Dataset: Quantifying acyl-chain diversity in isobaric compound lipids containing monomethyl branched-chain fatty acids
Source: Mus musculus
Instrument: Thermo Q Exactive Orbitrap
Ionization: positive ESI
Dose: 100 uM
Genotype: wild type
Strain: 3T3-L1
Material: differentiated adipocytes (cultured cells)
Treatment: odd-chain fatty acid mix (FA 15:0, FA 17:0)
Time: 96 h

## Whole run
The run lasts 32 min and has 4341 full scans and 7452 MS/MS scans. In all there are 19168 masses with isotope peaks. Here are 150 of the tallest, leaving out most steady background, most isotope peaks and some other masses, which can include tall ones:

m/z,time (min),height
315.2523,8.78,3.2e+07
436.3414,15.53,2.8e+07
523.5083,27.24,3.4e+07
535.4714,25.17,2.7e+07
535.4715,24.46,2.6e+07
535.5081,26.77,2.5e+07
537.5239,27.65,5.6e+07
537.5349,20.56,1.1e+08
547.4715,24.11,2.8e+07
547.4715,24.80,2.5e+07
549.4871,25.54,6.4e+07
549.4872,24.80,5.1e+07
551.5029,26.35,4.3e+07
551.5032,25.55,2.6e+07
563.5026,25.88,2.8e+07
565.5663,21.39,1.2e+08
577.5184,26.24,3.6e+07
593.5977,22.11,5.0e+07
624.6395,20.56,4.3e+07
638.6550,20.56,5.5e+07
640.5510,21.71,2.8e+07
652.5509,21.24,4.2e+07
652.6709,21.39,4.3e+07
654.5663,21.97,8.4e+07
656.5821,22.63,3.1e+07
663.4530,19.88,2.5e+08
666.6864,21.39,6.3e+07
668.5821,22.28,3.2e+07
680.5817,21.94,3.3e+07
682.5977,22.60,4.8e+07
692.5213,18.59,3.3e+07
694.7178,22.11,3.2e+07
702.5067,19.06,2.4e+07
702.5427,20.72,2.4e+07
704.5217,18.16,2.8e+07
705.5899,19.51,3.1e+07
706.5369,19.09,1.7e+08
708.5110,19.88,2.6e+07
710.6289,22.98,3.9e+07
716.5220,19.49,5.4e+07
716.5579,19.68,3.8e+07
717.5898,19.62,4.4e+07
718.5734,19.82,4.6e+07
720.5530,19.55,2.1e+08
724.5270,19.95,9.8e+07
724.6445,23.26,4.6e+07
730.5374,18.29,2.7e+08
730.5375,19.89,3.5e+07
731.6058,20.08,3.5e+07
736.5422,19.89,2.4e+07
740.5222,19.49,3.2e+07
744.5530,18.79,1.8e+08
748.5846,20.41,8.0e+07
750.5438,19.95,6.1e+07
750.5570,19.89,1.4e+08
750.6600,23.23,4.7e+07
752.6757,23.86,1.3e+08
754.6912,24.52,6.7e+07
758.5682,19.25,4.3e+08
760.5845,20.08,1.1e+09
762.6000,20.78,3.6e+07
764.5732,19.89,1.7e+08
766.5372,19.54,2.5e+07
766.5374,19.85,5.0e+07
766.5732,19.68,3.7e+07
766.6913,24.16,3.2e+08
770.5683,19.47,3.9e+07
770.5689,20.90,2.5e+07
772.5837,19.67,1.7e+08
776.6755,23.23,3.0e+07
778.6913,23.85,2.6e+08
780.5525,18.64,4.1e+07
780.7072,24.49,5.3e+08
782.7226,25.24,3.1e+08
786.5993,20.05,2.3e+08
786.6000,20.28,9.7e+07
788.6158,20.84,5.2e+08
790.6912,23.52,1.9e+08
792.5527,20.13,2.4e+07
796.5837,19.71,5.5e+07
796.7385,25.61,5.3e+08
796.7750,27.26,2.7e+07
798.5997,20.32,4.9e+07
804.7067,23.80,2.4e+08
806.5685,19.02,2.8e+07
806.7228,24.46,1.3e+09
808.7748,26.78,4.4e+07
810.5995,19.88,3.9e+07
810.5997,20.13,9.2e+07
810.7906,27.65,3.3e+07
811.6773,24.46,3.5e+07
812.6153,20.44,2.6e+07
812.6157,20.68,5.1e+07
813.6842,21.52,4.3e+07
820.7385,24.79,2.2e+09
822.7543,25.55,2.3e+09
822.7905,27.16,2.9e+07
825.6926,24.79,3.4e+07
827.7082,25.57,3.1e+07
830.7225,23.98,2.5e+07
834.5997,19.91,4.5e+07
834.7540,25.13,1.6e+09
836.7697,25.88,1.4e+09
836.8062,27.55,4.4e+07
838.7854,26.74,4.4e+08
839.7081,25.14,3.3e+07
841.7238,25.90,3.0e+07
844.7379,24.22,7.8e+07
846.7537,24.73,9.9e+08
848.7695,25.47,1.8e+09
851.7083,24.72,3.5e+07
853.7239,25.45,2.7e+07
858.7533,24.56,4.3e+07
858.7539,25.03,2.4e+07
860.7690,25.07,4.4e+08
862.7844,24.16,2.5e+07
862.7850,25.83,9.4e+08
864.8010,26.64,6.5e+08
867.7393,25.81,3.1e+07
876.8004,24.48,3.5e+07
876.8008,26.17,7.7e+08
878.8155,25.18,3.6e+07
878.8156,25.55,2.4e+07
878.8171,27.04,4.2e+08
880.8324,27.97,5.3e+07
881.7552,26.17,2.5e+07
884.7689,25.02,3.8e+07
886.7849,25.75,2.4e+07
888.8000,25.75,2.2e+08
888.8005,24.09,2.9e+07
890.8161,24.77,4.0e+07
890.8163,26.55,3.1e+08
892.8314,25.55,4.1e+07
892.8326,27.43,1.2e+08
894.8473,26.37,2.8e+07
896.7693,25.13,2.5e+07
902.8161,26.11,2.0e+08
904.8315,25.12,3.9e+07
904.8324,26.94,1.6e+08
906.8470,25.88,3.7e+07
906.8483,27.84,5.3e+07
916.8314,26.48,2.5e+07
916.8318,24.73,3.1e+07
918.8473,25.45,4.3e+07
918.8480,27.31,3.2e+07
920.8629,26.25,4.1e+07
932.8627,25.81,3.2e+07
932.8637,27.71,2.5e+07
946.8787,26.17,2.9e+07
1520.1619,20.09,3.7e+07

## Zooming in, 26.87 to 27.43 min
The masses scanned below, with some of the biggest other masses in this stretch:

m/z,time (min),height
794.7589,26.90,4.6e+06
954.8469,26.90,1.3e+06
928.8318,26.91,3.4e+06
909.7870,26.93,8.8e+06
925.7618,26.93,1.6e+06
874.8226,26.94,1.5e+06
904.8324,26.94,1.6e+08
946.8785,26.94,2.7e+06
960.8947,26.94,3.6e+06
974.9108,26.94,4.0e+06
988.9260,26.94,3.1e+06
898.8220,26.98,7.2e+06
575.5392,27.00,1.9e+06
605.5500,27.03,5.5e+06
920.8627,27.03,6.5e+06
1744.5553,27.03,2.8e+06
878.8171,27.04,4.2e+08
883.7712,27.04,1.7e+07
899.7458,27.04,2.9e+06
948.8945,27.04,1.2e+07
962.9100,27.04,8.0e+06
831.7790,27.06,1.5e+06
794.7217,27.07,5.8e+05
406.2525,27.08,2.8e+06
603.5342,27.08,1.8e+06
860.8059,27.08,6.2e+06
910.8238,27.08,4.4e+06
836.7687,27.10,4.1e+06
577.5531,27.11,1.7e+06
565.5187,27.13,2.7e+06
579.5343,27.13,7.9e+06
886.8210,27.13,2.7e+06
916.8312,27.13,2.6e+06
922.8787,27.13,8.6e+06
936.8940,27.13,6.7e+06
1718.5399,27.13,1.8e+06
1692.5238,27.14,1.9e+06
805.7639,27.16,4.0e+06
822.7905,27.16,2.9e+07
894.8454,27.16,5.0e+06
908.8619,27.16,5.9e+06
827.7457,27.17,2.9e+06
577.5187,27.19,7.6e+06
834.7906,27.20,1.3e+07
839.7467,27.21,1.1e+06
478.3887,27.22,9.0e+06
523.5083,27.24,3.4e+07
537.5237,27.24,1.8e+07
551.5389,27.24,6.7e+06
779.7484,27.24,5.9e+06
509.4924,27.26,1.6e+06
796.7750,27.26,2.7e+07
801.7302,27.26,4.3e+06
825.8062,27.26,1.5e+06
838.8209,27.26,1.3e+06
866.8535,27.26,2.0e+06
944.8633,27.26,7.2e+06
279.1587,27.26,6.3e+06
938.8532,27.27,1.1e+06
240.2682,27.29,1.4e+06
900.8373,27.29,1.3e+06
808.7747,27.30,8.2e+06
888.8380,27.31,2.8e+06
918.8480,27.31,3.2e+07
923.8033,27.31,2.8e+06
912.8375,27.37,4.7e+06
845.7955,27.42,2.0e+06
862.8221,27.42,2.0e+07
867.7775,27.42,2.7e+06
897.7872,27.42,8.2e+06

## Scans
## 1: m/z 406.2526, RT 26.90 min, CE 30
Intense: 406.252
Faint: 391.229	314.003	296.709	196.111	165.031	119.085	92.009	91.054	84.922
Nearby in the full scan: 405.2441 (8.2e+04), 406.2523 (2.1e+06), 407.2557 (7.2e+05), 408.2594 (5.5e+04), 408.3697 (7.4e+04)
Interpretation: Tentatively diAMS, CC(C)(c1ccccc1)c1ccc(Nc2ccc(C(C)(C)c3ccccc3)cc2)cc1 (C30H31N, [M+H]+). Likely class: Benzene and substituted derivatives.
Assigned peaks:
m/z 91.054 C7H7+
m/z 119.085 C9H11+
m/z 196.111 C14H14N+
m/z 391.229 C29H29N+•
m/z 406.252 C30H32N+ (precursor)
Ranked candidates for C30H31N [M+H]+:
diAMS, CC(C)(c1ccccc1)c1ccc(Nc2ccc(C(C)(C)c3ccccc3)cc2)cc1: 0.67
not listed: 0.33

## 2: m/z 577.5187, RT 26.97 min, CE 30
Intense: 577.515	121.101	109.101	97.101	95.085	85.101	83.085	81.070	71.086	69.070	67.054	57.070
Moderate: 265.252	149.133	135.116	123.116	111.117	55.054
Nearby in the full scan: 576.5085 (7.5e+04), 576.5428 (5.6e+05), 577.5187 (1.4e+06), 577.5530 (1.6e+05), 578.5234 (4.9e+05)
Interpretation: The ion is C37H69O4+.
Assigned peaks:
m/z 55.054 C4H7+
m/z 57.070 C4H9+
m/z 67.054 C5H7+
m/z 69.070 C5H9+
m/z 71.086 C5H11+
m/z 81.070 C6H9+
m/z 83.085 C6H11+
m/z 85.101 C6H13+
m/z 95.085 C7H11+
m/z 97.101 C7H13+
m/z 109.101 C8H13+
m/z 111.117 C8H15+
m/z 121.101 C9H13+
m/z 123.116 C9H15+
m/z 135.116 C10H15+
m/z 149.133 C11H17+
m/z 265.252 C18H33O+
m/z 577.515 C37H69O4+ (precursor)

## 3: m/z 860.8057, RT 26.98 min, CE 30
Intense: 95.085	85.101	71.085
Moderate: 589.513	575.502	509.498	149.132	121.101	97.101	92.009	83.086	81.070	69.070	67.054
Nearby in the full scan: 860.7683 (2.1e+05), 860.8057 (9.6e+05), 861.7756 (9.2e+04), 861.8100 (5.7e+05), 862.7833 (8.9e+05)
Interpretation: The ion is C55H106NO5+. This ion alone may not settle the call.
Assigned peaks:
m/z 67.054 C5H7+
m/z 69.070 C5H9+
m/z 71.085 C5H11+
m/z 81.070 C6H9+
m/z 83.086 C6H11+
m/z 85.101 C6H13+
m/z 95.085 C7H11+
m/z 97.101 C7H13+
m/z 121.101 C9H13+
m/z 149.132 C11H17+
m/z 575.502 C37H67O4+

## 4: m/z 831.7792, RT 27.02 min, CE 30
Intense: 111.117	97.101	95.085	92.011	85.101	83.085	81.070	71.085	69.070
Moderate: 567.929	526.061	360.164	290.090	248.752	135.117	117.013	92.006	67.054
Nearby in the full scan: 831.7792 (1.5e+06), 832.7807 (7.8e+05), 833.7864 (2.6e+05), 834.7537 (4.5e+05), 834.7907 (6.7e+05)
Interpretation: Tentative composition C54H103O5+.
Assigned peaks:
m/z 67.054 C5H7+
m/z 69.070 C5H9+
m/z 71.085 C5H11+
m/z 81.070 C6H9+
m/z 83.085 C6H11+
m/z 85.101 C6H13+
m/z 95.085 C7H11+
m/z 97.101 C7H13+
m/z 111.117 C8H15+
m/z 135.117 C10H15+

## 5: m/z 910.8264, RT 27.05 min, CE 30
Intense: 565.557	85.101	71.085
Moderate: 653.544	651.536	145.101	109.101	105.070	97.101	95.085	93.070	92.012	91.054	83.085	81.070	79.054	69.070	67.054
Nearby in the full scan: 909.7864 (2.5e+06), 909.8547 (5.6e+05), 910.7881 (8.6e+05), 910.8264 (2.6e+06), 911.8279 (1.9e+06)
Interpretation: Tentative composition C59H108NO5+.
Assigned peaks:
m/z 67.054 C5H7+
m/z 69.070 C5H9+
m/z 71.085 C5H11+
m/z 79.054 C6H7+
m/z 81.070 C6H9+
m/z 83.085 C6H11+
m/z 85.101 C6H13+
m/z 91.054 C7H7+
m/z 93.070 C7H9+
m/z 95.085 C7H11+
m/z 97.101 C7H13+
m/z 105.070 C8H9+
m/z 109.101 C8H13+
m/z 145.101 C11H13+
m/z 565.557 C40H71N+•

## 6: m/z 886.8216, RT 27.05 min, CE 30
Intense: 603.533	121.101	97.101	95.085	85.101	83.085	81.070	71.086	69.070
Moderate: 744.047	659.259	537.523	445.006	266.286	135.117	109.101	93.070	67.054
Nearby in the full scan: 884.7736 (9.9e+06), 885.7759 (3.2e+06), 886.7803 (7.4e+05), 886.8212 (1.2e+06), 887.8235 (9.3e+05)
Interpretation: Tentative composition C57H108NO5+.
Assigned peaks:
m/z 67.054 C5H7+
m/z 69.070 C5H9+
m/z 71.086 C5H11+
m/z 81.070 C6H9+
m/z 83.085 C6H11+
m/z 85.101 C6H13+
m/z 93.070 C7H9+
m/z 95.085 C7H11+
m/z 97.101 C7H13+
m/z 109.101 C8H13+
m/z 121.101 C9H13+
m/z 135.117 C10H15+
m/z 537.523 C35H69O3+
m/z 603.533 C39H71O4+

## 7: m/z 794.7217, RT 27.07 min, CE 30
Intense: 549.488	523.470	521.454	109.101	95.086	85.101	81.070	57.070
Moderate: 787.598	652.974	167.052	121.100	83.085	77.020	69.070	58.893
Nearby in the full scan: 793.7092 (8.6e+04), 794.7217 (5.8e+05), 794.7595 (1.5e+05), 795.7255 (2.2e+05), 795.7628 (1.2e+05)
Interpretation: [M+NH4]+ of TG 46:1, C49H92O6 (rule-based lipid annotation).
Assigned peaks:
m/z 57.070 C4H9+
m/z 69.070 C5H9+
m/z 81.070 C6H9+
m/z 83.085 C6H11+
m/z 85.101 C6H13+
m/z 95.086 C7H11+
m/z 109.101 C8H13+
m/z 121.100 C9H13+
m/z 521.454 C33H61O4+
m/z 523.470 C33H63O4+
m/z 549.488 C35H65O4+

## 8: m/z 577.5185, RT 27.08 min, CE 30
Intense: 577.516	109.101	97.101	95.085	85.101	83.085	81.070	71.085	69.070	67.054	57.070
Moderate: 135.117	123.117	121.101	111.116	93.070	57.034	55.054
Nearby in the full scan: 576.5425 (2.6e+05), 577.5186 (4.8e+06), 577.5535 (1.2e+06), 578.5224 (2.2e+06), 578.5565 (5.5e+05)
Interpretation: The ion is C37H69O4+. Likely class: Glycerolipids.
Assigned peaks:
m/z 55.054 C4H7+
m/z 57.034 C3H5O+
m/z 57.070 C4H9+
m/z 67.054 C5H7+
m/z 69.070 C5H9+
m/z 71.085 C5H11+
m/z 81.070 C6H9+
m/z 83.085 C6H11+
m/z 85.101 C6H13+
m/z 93.070 C7H9+
m/z 95.085 C7H11+
m/z 97.101 C7H13+
m/z 109.101 C8H13+
m/z 111.116 C8H15+
m/z 121.101 C9H13+
m/z 123.117 C9H15+
m/z 135.117 C10H15+
m/z 577.516 C37H69O4+ (precursor)

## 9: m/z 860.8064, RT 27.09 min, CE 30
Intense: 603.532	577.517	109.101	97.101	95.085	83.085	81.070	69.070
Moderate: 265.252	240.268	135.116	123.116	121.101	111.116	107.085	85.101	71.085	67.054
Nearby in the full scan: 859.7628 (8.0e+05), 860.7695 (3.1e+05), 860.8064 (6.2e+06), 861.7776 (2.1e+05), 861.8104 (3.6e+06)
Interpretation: C55H106NO5+; most likely C55H102O5 as [M+NH4]+. No structure assigned.
Assigned peaks:
m/z 67.054 C5H7+
m/z 69.070 C5H9+
m/z 71.085 C5H11+
m/z 81.070 C6H9+
m/z 83.085 C6H11+
m/z 85.101 C6H13+
m/z 95.085 C7H11+
m/z 97.101 C7H13+
m/z 107.085 C8H11+
m/z 109.101 C8H13+
m/z 111.116 C8H15+
m/z 121.101 C9H13+
m/z 123.116 C9H15+
m/z 135.116 C10H15+
m/z 240.268 C16H34N+
m/z 265.252 C18H33O+
m/z 577.517 C37H69O4+
m/z 603.532 C39H71O4+

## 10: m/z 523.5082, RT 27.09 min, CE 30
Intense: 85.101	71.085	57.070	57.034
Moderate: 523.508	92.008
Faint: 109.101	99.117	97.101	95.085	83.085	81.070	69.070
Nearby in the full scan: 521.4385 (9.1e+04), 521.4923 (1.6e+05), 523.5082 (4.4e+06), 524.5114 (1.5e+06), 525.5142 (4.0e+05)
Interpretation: Tentative composition C34H67O3+.
Assigned peaks:
m/z 57.034 C3H5O+
m/z 57.070 C4H9+
m/z 71.085 C5H11+
m/z 83.085 C6H11+
m/z 85.101 C6H13+
m/z 95.085 C7H11+
m/z 99.117 C7H15+
m/z 523.508 C34H67O3+ (precursor)

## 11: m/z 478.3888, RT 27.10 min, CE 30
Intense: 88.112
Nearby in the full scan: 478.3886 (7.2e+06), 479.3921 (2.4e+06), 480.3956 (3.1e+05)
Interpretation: Tentative composition C29H52NO4+. A better scan would help confirm this.
Assigned peaks:
m/z 88.112 C5H14N+

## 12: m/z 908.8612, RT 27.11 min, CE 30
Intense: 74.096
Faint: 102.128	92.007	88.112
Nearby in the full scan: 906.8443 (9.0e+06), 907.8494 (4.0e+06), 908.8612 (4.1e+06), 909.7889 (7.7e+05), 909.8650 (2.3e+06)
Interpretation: The ion is C57H114NO6+.

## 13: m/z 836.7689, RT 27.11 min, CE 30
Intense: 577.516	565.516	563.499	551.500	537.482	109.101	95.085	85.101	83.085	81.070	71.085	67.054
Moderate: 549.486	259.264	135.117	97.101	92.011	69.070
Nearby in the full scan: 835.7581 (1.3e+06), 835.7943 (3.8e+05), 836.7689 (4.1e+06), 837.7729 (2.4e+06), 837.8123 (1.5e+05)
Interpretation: [M+NH4]+ of TG 49:1, C52H98O6 (rule-based lipid annotation).
Assigned peaks:
m/z 67.054 C5H7+
m/z 69.070 C5H9+
m/z 71.085 C5H11+
m/z 81.070 C6H9+
m/z 83.085 C6H11+
m/z 85.101 C6H13+
m/z 95.085 C7H11+
m/z 97.101 C7H13+
m/z 109.101 C8H13+
m/z 135.117 C10H15+
m/z 549.486 C35H65O4+
m/z 565.516 C36H69O4+
m/z 577.516 C37H69O4+

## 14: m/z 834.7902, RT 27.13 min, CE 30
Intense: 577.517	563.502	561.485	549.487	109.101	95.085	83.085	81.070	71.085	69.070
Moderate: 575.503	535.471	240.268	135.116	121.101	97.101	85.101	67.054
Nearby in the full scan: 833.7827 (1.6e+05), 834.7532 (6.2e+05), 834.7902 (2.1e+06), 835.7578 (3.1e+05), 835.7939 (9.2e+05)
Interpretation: The ion is C53H104NO5+.
Assigned peaks:
m/z 67.054 C5H7+
m/z 69.070 C5H9+
m/z 71.085 C5H11+
m/z 81.070 C6H9+
m/z 83.085 C6H11+
m/z 85.101 C6H13+
m/z 95.085 C7H11+
m/z 97.101 C7H13+
m/z 109.101 C8H13+
m/z 121.101 C9H13+
m/z 135.116 C10H15+
m/z 240.268 C16H34N+
m/z 535.471 C34H63O4+
m/z 549.487 C35H65O4+
m/z 563.502 C36H67O4+
m/z 577.517 C37H69O4+

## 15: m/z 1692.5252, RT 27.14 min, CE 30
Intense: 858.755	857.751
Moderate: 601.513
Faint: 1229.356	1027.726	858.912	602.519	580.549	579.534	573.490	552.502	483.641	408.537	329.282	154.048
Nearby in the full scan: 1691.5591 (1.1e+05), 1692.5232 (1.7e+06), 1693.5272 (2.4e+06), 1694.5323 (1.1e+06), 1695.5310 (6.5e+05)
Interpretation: The ion is C106H204NaO12+. This ion alone may not settle the call. Some main peaks are unassigned, so the spectrum may be mixed.

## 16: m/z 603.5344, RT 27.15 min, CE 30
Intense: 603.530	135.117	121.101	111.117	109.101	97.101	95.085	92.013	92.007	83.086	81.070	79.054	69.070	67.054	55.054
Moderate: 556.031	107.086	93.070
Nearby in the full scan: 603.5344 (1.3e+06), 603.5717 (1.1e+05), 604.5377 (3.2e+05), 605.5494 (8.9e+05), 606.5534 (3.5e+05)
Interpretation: C39H71O4+; most likely C39H72O5 as [M+H-H2O]+. No structure assigned.
Assigned peaks:
m/z 55.054 C4H7+
m/z 67.054 C5H7+
m/z 69.070 C5H9+
m/z 79.054 C6H7+
m/z 81.070 C6H9+
m/z 83.086 C6H11+
m/z 93.070 C7H9+
m/z 95.085 C7H11+
m/z 97.101 C7H13+
m/z 107.086 C8H11+
m/z 109.101 C8H13+
m/z 111.117 C8H15+
m/z 121.101 C9H13+
m/z 135.117 C10H15+
m/z 603.530 C39H71O4+ (precursor)

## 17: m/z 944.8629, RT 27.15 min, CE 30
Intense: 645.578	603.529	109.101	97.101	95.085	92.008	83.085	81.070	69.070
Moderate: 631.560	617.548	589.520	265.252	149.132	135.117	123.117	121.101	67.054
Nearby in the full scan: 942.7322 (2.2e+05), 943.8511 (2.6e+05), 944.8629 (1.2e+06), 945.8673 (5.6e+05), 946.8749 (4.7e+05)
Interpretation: C60H114NO6+; most likely C60H110O6 as [M+NH4]+. No structure assigned.
Assigned peaks:
m/z 67.054 C5H7+
m/z 69.070 C5H9+
m/z 81.070 C6H9+
m/z 83.085 C6H11+
m/z 95.085 C7H11+
m/z 97.101 C7H13+
m/z 109.101 C8H13+
m/z 121.101 C9H13+
m/z 123.117 C9H15+
m/z 135.117 C10H15+
m/z 149.132 C11H17+
m/z 265.252 C18H33O+
m/z 617.548 C40H73O4+
m/z 645.578 C42H77O4+

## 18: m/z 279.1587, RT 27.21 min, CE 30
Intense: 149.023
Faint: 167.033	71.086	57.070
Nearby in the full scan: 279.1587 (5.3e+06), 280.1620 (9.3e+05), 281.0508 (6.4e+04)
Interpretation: Tentatively MEHP, CCCCC(CC)COC(=O)c1ccccc1C(=O)O (C16H22O4, [M+H]+).
Assigned peaks:
m/z 57.070 C4H9+
m/z 71.086 C5H11+
m/z 149.023 C8H5O3+
Ranked candidates for C16H22O4 [M+H]+:
MEHP, CCCCC(CC)COC(=O)c1ccccc1C(=O)O: 0.66
Octyl hydrogen phthalate, CCCCCCCCOC(=O)c1ccccc1C(=O)O: 0.04
not listed: 0.30

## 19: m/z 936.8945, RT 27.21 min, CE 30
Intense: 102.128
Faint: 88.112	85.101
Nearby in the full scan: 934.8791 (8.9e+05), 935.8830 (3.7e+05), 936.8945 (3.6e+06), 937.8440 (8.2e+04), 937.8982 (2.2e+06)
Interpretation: The ion is C59H118NO6+.
Assigned peaks:
m/z 85.101 C6H13+

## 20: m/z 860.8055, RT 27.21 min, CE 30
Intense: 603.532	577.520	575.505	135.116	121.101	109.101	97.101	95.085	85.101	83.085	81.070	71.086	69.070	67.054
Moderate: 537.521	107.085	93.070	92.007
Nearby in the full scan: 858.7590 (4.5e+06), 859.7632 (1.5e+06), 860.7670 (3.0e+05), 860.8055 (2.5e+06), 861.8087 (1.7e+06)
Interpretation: C55H106NO5+; most likely C55H102O5 as [M+NH4]+. No structure assigned.
Assigned peaks:
m/z 67.054 C5H7+
m/z 69.070 C5H9+
m/z 71.086 C5H11+
m/z 81.070 C6H9+
m/z 83.085 C6H11+
m/z 85.101 C6H13+
m/z 93.070 C7H9+
m/z 95.085 C7H11+
m/z 97.101 C7H13+
m/z 107.085 C8H11+
m/z 109.101 C8H13+
m/z 121.101 C9H13+
m/z 135.116 C10H15+
m/z 537.521 C35H69O3+
m/z 603.532 C39H71O4+

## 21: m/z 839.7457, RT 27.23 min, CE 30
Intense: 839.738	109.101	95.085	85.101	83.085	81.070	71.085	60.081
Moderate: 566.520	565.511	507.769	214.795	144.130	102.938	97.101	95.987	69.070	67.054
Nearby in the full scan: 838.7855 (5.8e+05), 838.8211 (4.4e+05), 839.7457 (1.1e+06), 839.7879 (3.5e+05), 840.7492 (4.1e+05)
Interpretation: Small ions: 109.101 C8H13+, 97.101 C7H13+, 95.085 C7H11+, 85.101 C6H13+, 83.085 C6H11+, 81.070 C6H9+, 71.085 C5H11+, 69.070 C5H9+, 67.054 C5H7+, 60.081 C3H10N+. No formula scored well. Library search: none.

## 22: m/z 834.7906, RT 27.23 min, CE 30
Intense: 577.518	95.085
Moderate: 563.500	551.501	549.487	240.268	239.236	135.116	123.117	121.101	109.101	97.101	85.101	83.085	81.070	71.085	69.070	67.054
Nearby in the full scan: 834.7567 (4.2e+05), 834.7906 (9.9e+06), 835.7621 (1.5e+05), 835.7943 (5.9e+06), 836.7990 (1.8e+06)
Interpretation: The ion is C53H104NO5+.
Assigned peaks:
m/z 67.054 C5H7+
m/z 69.070 C5H9+
m/z 71.085 C5H11+
m/z 81.070 C6H9+
m/z 83.085 C6H11+
m/z 85.101 C6H13+
m/z 95.085 C7H11+
m/z 97.101 C7H13+
m/z 109.101 C8H13+
m/z 121.101 C9H13+
m/z 123.117 C9H15+
m/z 135.116 C10H15+
m/z 239.236 C16H31O+
m/z 240.268 C16H34N+
m/z 549.487 C35H65O4+
m/z 551.501 C35H67O4+
m/z 577.518 C37H69O4+

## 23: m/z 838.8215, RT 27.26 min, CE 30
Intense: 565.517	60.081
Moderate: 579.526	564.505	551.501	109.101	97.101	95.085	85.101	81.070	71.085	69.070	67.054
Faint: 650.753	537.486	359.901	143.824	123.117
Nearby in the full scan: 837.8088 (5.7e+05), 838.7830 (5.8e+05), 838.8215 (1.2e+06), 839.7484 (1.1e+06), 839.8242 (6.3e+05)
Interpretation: Tentative composition C53H108NO5+.
Assigned peaks:
m/z 67.054 C5H7+
m/z 69.070 C5H9+
m/z 71.085 C5H11+
m/z 81.070 C6H9+
m/z 85.101 C6H13+
m/z 95.085 C7H11+
m/z 97.101 C7H13+
m/z 109.101 C8H13+
m/z 123.117 C9H15+

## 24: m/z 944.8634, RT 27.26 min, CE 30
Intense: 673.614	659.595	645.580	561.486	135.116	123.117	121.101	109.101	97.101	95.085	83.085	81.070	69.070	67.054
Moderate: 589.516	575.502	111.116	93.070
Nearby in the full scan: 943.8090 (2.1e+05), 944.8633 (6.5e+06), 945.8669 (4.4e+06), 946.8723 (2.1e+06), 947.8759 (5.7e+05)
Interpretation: Level 3: TG 57:3 | C60H110O6 | [M+NH4]+. Sum composition; the individual chains are not resolved.
Assigned peaks:
m/z 67.054 C5H7+
m/z 69.070 C5H9+
m/z 81.070 C6H9+
m/z 83.085 C6H11+
m/z 93.070 C7H9+
m/z 95.085 C7H11+
m/z 97.101 C7H13+
m/z 109.101 C8H13+
m/z 111.116 C8H15+
m/z 121.101 C9H13+
m/z 123.117 C9H15+
m/z 135.116 C10H15+
m/z 561.486 C36H65O4+
m/z 575.502 C37H67O4+
m/z 589.516 C38H69O4+
m/z 645.580 C42H77O4+
m/z 659.595 C43H79O4+
m/z 673.614 C44H81O4+

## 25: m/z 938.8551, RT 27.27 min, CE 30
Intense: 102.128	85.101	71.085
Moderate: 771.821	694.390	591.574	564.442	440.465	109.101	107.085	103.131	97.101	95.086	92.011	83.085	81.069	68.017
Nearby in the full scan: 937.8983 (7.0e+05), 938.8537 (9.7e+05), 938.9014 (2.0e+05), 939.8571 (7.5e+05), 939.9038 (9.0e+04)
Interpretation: Small ions: 109.101 C8H13+, 102.128 C6H16N+, 97.101 C7H13+, 95.086 C7H11+, 85.101 C6H13+, 83.085 C6H11+, 81.069 C6H9+, 71.085 C5H11+. No formula scored well. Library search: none.

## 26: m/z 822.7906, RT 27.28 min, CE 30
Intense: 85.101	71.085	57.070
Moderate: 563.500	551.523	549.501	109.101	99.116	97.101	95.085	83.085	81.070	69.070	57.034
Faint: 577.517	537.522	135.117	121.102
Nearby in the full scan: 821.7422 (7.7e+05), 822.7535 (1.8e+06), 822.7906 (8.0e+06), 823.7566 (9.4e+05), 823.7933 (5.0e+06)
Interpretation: Tentative composition C52H104NO5+.
Assigned peaks:
m/z 57.034 C3H5O+
m/z 57.070 C4H9+
m/z 69.070 C5H9+
m/z 71.085 C5H11+
m/z 81.070 C6H9+
m/z 83.085 C6H11+
m/z 85.101 C6H13+
m/z 95.085 C7H11+
m/z 97.101 C7H13+
m/z 99.116 C7H15+
m/z 109.101 C8H13+
m/z 121.102 C9H13+
m/z 135.117 C10H15+
m/z 537.522 C35H69O3+

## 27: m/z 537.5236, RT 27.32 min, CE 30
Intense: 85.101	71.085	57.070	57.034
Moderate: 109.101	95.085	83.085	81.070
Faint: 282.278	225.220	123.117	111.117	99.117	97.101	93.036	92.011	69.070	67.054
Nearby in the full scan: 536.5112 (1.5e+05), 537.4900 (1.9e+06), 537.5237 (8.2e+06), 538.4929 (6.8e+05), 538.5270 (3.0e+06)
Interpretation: Tentative composition C35H69O3+.
Assigned peaks:
m/z 57.034 C3H5O+
m/z 57.070 C4H9+
m/z 67.054 C5H7+
m/z 69.070 C5H9+
m/z 71.085 C5H11+
m/z 81.070 C6H9+
m/z 83.085 C6H11+
m/z 85.101 C6H13+
m/z 95.085 C7H11+
m/z 97.101 C7H13+
m/z 109.101 C8H13+
m/z 123.117 C9H15+

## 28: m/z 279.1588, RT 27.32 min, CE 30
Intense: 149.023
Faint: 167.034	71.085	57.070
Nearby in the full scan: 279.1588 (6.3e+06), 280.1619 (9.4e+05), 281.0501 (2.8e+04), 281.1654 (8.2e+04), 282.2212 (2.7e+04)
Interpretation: Tentatively MEHP, CCCCC(CC)COC(=O)c1ccccc1C(=O)O (C16H22O4, [M+H]+).
Assigned peaks:
m/z 57.070 C4H9+
m/z 71.085 C5H11+
m/z 149.023 C8H5O3+
m/z 167.034 C8H7O4+
Ranked candidates for C16H22O4 [M+H]+:
MEHP, CCCCC(CC)COC(=O)c1ccccc1C(=O)O: 0.67
Octyl hydrogen phthalate, CCCCCCCCOC(=O)c1ccccc1C(=O)O: 0.04
not listed: 0.29

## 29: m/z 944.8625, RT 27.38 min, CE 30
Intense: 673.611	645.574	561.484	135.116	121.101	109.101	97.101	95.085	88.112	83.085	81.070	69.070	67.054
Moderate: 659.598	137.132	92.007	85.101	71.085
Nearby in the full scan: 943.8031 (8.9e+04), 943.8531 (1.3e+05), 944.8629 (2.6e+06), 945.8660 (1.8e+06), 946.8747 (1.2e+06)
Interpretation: The ion is C60H114NO6+.
Assigned peaks:
m/z 67.054 C5H7+
m/z 69.070 C5H9+
m/z 71.085 C5H11+
m/z 81.070 C6H9+
m/z 83.085 C6H11+
m/z 85.101 C6H13+
m/z 95.085 C7H11+
m/z 97.101 C7H13+
m/z 109.101 C8H13+
m/z 121.101 C9H13+
m/z 135.116 C10H15+
m/z 137.132 C10H17+
m/z 659.598 C43H79O4+
m/z 673.611 C44H81O4+

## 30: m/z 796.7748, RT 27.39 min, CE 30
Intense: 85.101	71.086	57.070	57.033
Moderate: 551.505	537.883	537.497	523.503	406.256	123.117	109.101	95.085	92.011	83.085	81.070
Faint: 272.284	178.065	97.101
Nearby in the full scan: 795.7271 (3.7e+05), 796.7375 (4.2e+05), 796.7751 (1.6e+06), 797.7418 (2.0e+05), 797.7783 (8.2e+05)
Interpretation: C50H102NO5+; most likely C50H98O5 as [M+NH4]+. No structure assigned.
Assigned peaks:
m/z 57.033 C3H5O+
m/z 57.070 C4H9+
m/z 71.086 C5H11+
m/z 81.070 C6H9+
m/z 83.085 C6H11+
m/z 85.101 C6H13+
m/z 95.085 C7H11+
m/z 97.101 C7H13+
m/z 109.101 C8H13+
m/z 123.117 C9H15+

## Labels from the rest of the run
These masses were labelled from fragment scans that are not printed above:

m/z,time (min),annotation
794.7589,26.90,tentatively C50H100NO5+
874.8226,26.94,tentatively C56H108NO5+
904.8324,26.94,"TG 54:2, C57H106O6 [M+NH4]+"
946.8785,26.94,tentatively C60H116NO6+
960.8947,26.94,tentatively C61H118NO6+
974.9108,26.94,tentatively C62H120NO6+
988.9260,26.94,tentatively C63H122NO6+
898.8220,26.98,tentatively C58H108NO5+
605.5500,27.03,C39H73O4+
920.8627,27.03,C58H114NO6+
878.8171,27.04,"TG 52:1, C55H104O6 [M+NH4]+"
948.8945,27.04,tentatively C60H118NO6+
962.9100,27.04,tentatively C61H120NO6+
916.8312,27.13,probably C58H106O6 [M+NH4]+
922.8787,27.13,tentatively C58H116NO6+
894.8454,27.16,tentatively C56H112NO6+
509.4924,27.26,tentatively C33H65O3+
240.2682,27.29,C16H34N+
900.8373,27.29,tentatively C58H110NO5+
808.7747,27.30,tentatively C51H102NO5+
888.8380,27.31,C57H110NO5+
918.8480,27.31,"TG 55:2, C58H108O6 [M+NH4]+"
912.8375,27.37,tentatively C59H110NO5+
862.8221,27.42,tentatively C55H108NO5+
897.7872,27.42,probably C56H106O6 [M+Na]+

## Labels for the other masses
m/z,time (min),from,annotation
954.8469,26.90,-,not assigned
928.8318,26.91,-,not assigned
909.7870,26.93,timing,probably [M+Na]+ of the molecule that gives 904.8324 (TG 54:2)
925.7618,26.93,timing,probably [M+K]+ of the molecule that gives 904.8324 (TG 54:2)
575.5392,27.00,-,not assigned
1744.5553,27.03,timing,probably [2M+Na]+ of the molecule that gives 878.8171 (TG 52:1)
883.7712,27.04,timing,probably [M+Na]+ of the molecule that gives 878.8171 (TG 52:1)
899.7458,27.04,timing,probably [M+K]+ of the molecule that gives 878.8171 (TG 52:1)
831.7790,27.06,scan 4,tentatively C54H103O5+
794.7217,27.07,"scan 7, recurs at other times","TG 46:1, C49H92O6 [M+NH4]+ (perhaps background, or a peak's tail)"
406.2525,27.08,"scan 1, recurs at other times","tentatively diAMS, C30H31N [M+H]+, usually a lab contaminant (perhaps background, or a peak's tail)"
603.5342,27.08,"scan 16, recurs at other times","probably C39H72O5 [M+H-H2O]+ (perhaps background, or a peak's tail)"
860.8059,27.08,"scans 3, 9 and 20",probably C55H102O5 [M+NH4]+
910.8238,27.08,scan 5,tentatively C59H108NO5+
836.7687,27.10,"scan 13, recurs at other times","TG 49:1, C52H98O6 [M+NH4]+ (perhaps background, or a peak's tail)"
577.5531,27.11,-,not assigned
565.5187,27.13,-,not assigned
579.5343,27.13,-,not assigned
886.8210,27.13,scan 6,tentatively C57H108NO5+
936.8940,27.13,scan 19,C59H118NO6+
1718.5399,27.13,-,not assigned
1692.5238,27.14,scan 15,probably C106H204NaO12+ (the spectrum may be mixed)
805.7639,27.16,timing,probably [M+H]+ of the molecule that gives 822.7905 (tentatively C52H100O5)
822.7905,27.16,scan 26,"tentatively C52H104NO5+, which with 805.7639 and 827.7457 fits [M+NH4]+ of C52H100O5"
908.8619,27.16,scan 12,C57H114NO6+
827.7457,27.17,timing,probably [M+Na]+ of the molecule that gives 822.7905 (tentatively C52H100O5)
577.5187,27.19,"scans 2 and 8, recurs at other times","C37H69O4+ (perhaps background, or a peak's tail)"
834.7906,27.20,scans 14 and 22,C53H104NO5+
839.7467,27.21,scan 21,not assigned
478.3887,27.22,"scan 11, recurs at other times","tentatively C29H52NO4+ (perhaps background, or a peak's tail)"
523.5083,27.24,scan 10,tentatively C34H67O3+
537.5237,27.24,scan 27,tentatively C35H69O3+
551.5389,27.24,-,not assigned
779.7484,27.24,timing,probably [M+H]+ of the molecule that gives 796.7750 (C50H98O5)
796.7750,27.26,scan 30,probably C50H98O5 [M+NH4]+
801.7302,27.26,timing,probably [M+Na]+ of the molecule that gives 796.7750 (C50H98O5)
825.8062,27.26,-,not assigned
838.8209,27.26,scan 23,tentatively C53H108NO5+
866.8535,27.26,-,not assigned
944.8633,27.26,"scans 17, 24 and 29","TG 57:3, C60H110O6 [M+NH4]+"
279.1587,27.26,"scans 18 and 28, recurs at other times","tentatively MEHP, C16H22O4 [M+H]+, usually a lab contaminant (perhaps background, or a peak's tail)"
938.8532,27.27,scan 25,not assigned
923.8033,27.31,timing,probably [M+Na]+ of the molecule that gives 918.8480 (TG 55:2)
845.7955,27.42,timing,probably [M+H]+ of the molecule that gives 862.8221 (tentatively C55H104O5)
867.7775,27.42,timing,probably [M+Na]+ of the molecule that gives 862.8221 (tentatively C55H104O5)

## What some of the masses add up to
- At 26.94 min, 3 masses probably come from one molecule, TG 54:2 (C57H106O6): 904.8324 [M+NH4]+, 909.7870 [M+Na]+ and 925.7618 [M+K]+.
- At 27.04 min, 4 masses probably come from one molecule, TG 52:1 (C55H104O6): 878.8171 [M+NH4]+, 883.7712 [M+Na]+, 899.7458 [M+K]+ and 1744.5553 [2M+Na]+.
- At 27.16 min, 3 masses probably come from one molecule, C52H100O5: 822.7905 [M+NH4]+, 805.7639 [M+H]+ and 827.7457 [M+Na]+.
- At 27.26 min, 3 masses probably come from one molecule, C50H98O5: 796.7750 [M+NH4]+, 779.7484 [M+H]+ and 801.7302 [M+Na]+.
- At 27.31 min, 2 masses probably come from one molecule, TG 55:2 (C58H108O6): 918.8480 [M+NH4]+ and 923.8033 [M+Na]+.
- At 27.42 min, 3 masses probably come from one molecule, C55H104O5: 862.8221 [M+NH4]+, 845.7955 [M+H]+ and 867.7775 [M+Na]+.